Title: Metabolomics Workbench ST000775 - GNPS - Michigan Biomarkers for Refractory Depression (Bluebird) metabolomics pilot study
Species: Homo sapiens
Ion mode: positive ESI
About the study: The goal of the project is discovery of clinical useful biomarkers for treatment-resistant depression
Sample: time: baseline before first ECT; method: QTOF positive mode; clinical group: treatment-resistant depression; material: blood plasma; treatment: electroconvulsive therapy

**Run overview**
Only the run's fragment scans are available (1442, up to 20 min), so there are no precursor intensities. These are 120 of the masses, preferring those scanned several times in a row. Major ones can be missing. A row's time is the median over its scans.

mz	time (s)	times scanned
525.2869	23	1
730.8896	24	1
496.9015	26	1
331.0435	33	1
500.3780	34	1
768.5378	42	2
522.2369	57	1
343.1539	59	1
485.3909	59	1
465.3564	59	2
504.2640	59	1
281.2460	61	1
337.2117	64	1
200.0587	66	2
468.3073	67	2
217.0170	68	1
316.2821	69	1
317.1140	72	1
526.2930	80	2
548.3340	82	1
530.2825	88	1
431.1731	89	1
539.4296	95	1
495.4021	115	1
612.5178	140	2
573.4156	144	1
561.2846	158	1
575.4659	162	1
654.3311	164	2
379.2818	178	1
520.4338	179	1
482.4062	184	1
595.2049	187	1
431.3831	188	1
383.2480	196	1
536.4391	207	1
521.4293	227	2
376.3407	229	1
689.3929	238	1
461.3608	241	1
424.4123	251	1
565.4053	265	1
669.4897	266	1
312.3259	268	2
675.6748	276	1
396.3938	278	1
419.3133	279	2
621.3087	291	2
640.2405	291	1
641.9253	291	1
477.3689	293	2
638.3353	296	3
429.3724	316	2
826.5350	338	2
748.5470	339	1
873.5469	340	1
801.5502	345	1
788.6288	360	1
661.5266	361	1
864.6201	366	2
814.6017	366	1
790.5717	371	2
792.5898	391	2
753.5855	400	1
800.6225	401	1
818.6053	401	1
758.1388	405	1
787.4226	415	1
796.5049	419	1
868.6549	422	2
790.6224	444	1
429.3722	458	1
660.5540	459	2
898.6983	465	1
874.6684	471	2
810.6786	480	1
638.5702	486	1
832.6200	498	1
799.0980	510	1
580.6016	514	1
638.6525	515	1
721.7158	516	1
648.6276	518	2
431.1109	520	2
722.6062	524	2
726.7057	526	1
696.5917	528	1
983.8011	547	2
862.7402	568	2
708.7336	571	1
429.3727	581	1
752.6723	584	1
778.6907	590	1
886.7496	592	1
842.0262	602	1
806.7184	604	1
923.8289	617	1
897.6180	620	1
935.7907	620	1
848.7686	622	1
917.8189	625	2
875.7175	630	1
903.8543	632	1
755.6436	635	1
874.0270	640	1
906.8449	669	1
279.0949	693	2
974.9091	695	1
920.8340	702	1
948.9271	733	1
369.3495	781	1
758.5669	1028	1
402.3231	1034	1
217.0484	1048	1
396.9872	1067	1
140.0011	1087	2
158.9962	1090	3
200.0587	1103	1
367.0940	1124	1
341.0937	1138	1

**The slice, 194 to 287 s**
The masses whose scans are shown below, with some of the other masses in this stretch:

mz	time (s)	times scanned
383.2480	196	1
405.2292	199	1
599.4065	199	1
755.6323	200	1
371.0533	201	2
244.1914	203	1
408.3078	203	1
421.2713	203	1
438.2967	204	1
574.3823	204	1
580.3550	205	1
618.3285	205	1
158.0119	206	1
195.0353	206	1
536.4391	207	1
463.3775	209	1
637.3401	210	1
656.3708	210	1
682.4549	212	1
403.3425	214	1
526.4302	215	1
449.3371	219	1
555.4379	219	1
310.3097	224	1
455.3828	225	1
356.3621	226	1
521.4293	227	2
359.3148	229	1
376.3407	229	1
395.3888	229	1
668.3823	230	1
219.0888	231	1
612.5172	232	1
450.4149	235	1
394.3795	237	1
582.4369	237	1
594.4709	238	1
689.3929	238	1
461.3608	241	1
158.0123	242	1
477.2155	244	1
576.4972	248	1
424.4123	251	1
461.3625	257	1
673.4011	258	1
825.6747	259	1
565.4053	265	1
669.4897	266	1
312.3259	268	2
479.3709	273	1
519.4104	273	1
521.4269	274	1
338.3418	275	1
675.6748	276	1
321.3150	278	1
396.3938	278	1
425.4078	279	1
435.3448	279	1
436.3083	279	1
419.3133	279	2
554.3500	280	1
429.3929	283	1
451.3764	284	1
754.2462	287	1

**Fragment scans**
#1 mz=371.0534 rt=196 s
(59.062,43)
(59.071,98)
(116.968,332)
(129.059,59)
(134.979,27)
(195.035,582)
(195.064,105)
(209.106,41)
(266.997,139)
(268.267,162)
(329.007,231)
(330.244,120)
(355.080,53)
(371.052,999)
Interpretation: Likely metal adduct ion. A better scan would help confirm this. Confidence 0.76.

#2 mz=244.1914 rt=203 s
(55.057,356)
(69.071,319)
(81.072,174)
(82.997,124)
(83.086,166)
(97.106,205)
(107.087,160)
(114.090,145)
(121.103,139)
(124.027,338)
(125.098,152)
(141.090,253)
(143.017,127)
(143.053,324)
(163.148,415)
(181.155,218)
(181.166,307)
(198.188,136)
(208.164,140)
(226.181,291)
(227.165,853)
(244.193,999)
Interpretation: Ion formula probably C13H26NO3+.

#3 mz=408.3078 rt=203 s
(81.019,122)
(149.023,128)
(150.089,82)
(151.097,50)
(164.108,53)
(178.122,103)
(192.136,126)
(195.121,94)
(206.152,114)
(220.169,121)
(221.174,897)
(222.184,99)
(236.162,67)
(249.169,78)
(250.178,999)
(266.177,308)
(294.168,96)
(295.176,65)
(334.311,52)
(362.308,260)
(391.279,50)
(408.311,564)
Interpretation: Ion formula probably C22H43NNaO4+. Another ion of the same compound would help confirm this. Confidence 0.74.
Fragment ions: 408.311 C22H43NNaO4+ (precursor); 294.168 C14H25NNaO4+; 250.178 C13H25NNaO2+; 236.162 C12H23NNaO2+; 221.174 C11H25O4+; 206.152 C11H21NNaO+; 192.136 C10H19NNaO+; 178.122 C11H16NO+; 164.108 C10H14NO+; 151.097 C6H15O4+; 150.089 C7H13NNaO+

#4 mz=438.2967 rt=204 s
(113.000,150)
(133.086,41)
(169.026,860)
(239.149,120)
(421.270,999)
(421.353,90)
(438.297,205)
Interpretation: Precursor loses NH3 to 421.270. Ranked ion formulas (unconfirmed): C21H45NO6P+ 0.81. Assuming C21H45NO6P+: assigned ions: 421.270 C21H42O6P+, 169.026 C4H10O5P+, 113.000 CH6O4P+. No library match.

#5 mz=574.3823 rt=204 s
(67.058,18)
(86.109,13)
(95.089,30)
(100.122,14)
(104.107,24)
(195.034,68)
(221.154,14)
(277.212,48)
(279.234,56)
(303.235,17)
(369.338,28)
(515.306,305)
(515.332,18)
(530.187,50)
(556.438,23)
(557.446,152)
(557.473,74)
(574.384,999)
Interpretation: Composition C28H58NNaO7P+; not identified further. Another ion of the same compound would help confirm this.

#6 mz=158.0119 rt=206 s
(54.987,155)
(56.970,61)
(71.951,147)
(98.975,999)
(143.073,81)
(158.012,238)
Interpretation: Likely inorganic or metal-containing ion. Confidence 0.80.

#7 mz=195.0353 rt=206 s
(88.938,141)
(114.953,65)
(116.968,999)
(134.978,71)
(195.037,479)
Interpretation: Likely inorganic or metal-containing ion. Confidence 0.80.

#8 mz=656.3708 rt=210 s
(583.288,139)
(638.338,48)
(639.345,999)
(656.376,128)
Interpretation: Precursor loses NH3 to 639.345. Ranked ion formulas (unconfirmed): C44H50NO4+ 0.43; C41H51FNO5+ 0.11. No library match.

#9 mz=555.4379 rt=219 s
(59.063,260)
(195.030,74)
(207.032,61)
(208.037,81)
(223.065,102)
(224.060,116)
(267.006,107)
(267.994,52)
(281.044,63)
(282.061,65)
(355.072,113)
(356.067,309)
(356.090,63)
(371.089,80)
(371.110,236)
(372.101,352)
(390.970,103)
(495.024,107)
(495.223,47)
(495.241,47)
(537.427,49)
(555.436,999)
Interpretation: Precursor loses H2O to 537.427. No formula scored well. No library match.

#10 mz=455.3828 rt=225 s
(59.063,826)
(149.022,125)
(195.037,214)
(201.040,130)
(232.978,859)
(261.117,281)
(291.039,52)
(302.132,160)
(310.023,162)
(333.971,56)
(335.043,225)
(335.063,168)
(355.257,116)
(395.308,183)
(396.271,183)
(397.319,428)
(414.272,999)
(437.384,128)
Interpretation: Ion formula probably C26H51N2O4+. Another ion of the same compound would help confirm this.

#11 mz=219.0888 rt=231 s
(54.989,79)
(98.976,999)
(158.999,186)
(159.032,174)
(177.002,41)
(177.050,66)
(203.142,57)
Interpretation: Likely metal adduct ion. Confidence 0.71.

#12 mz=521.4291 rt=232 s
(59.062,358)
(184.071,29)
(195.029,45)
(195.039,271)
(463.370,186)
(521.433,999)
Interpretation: Ion formula probably C31H57N2O4+. Another ion of the same compound would help confirm this.

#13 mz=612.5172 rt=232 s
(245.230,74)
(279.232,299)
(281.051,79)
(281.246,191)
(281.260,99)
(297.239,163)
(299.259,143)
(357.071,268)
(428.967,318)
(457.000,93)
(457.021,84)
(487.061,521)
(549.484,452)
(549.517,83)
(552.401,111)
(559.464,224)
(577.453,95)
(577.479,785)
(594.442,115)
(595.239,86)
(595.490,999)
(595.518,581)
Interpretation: Precursor loses NH3 to 595.490, H2O + NH3 to 577.479. No formula scored well. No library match.

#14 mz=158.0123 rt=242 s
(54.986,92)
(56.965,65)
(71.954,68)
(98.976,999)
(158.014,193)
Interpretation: Likely inorganic or metal-containing ion. Confidence 0.80.

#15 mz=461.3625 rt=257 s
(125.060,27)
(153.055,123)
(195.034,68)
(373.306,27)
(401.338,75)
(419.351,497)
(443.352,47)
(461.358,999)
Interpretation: Precursor loses C2H2O to 419.351. Ranked ion formulas (unconfirmed): C29H49O4+ 0.92. Assuming C29H49O4+: fragments: 443.352 C29H47O3+, 419.351 C27H47O3+, 153.055 C8H9O3+, 125.060 C7H9O2+. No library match.

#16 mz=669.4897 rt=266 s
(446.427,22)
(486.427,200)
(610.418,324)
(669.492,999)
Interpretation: Ion C35H71N2NaO6P+, likely [M+Na]+ of C35H71N2O6P; structure open. Confidence 0.84.
Fragment ions: 669.492 C35H71N2NaO6P+ (precursor); 610.418 C32H62NNaO6P+ (C3H9N lost); 486.427 C30H57NNaO2+

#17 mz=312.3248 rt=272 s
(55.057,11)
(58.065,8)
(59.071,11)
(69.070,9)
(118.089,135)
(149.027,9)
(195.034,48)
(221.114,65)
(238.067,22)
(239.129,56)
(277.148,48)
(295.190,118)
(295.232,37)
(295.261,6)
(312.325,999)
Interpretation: Ion formula probably C20H42NO+. A better scan would help confirm this.

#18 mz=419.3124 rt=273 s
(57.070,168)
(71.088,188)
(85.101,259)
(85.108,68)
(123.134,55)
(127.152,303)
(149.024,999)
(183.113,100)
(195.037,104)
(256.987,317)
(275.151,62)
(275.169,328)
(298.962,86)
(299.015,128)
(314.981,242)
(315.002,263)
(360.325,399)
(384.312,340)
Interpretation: Composition C26H43O4+; not identified further. A better scan would help confirm this.

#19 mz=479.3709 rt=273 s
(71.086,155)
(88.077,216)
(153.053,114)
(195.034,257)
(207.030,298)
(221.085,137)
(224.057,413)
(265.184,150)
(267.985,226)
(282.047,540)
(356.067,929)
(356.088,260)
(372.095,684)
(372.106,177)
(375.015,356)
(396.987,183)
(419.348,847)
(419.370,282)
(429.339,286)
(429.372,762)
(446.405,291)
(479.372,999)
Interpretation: Ion formula probably C29H51O5+. A better scan would help confirm this. Some main peaks are unassigned, so the spectrum may be mixed.

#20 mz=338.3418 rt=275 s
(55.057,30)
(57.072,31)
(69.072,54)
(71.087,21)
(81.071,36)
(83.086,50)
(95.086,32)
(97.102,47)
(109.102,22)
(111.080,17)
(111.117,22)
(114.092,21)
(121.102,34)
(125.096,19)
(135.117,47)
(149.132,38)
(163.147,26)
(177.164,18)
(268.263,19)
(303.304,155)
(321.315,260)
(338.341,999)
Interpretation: C22H43NO, seen as [M+H]+: FA 22:1 amide. Belongs to fatty acid amide.
Fragment ions: 338.341 C22H44NO+ (precursor); 321.315 C22H41O+ (NH3 lost); 303.304 C22H39+ (H2O + NH3 lost); 177.164 C13H21+; 163.147 C12H19+; 149.132 C11H17+; 135.117 C10H15+; 125.096 C8H13O+; 121.102 C9H13+; 114.092 C6H12NO+; 111.117 C8H15+; 111.080 C7H11O+; 109.102 C8H13+; 97.102 C7H13+; 95.086 C7H11+; 83.086 C6H11+; 81.071 C6H9+

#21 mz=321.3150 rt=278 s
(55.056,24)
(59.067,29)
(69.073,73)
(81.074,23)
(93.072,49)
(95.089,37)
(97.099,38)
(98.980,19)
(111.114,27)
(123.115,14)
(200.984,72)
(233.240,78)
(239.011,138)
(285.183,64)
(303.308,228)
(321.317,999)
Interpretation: Appears at about the same time as scan 20, and together they fit one molecule, C22H43NO, as [M+H]+ there and [M+H-NH3]+ here. That would make the ion C22H41O+.

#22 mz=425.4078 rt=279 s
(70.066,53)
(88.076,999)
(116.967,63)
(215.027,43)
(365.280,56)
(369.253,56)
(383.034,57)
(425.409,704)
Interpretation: By mass alone: 88.076 C4H10NO+, 70.066 C4H8N+. Ranked ion formulas (unconfirmed): C26H53N2O2+ 0.39. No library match.

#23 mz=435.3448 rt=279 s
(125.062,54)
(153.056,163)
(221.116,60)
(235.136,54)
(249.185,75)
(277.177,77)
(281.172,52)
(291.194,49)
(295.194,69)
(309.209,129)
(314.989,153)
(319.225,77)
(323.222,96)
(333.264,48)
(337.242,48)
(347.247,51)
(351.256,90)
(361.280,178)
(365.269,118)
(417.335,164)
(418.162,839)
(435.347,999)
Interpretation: Ion formula probably C27H47O4+. A better scan would help confirm this.

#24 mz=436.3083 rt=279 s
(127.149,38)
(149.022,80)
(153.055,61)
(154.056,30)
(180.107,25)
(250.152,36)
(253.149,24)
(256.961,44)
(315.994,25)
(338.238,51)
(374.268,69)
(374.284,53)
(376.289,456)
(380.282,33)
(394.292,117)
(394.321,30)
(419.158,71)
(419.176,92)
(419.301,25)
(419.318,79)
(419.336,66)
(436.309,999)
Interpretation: Precursor loses C2H4O2 to 376.289. By mass alone: 127.149 C9H19+. No formula scored well. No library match.

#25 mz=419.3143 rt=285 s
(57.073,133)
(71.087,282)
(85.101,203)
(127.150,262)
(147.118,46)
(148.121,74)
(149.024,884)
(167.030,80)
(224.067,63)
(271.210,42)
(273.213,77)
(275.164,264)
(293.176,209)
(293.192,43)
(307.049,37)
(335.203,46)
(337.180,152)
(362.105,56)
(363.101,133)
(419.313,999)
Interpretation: By mass alone: 147.118 C11H15+, 85.101 C6H13+. No formula scored well. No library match.

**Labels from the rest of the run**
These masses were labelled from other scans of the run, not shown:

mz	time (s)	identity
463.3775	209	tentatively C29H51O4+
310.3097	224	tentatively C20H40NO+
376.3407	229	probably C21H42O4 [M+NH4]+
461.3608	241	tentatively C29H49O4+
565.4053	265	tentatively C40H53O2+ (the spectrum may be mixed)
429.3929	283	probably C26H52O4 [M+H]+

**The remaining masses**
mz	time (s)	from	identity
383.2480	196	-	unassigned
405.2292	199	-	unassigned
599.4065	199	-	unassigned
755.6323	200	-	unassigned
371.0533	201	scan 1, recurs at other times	probably a metal adduct ion (perhaps background, or a peak's tail)
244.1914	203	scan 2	tentatively C13H26NO3+
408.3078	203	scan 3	tentatively C22H43NNaO4+
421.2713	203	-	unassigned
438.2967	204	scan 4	unassigned
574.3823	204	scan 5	probably C28H58NNaO7P+
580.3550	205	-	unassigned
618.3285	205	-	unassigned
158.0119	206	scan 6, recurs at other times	probably an inorganic or metal-containing ion (perhaps background, or a peak's tail)
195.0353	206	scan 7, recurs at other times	probably an inorganic or metal-containing ion (perhaps background, or a peak's tail)
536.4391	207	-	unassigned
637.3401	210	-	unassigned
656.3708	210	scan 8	unassigned
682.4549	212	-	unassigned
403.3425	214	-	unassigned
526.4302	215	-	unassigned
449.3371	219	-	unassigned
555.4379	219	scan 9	unassigned
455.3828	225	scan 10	tentatively C26H51N2O4+
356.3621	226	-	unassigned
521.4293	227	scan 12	tentatively C31H57N2O4+
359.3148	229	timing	probably [M+H]+ of the molecule that gives 376.3407 (C21H42O4)
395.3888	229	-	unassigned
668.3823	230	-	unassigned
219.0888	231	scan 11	probably a metal adduct ion
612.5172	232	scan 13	unassigned
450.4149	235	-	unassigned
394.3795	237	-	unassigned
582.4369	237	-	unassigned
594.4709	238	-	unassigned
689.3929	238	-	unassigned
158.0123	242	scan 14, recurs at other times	probably an inorganic or metal-containing ion (perhaps background, or a peak's tail)
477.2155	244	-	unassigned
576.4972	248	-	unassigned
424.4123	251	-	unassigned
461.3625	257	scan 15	unassigned
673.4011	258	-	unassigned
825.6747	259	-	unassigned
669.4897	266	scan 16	probably C35H71N2O6P [M+Na]+
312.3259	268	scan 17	tentatively C20H42NO+
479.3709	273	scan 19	tentatively C29H51O5+ (the spectrum may be mixed)
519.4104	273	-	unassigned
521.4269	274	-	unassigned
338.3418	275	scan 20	putatively FA 22:1 amide, C22H43NO [M+H]+, usually a lab contaminant
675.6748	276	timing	probably [2M+H]+ of the molecule that gives 338.3418 (putatively FA 22:1 amide), usually a lab contaminant
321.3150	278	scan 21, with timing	probably [M+H-NH3]+ of the molecule that gives 338.3418 (putatively FA 22:1 amide), usually a lab contaminant
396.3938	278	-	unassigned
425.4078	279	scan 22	unassigned
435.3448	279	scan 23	tentatively C27H47O4+
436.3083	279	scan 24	unassigned
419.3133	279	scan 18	probably C26H43O4+
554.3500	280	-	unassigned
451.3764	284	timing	probably [M+Na]+ of the molecule that gives 429.3929 (C26H52O4)
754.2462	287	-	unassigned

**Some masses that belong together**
- At 229 s, 2 masses probably come from one molecule, C21H42O4: 376.3407 [M+NH4]+ and 359.3148 [M+H]+.
- At 275 s, 3 masses probably come from one molecule, putatively FA 22:1 amide (C22H43NO), usually a lab contaminant: 338.3418 [M+H]+, 675.6748 [2M+H]+ and 321.3150 [M+H-NH3]+.
- At 283 s, 2 masses probably come from one molecule, C26H52O4: 429.3929 [M+H]+ and 451.3764 [M+Na]+.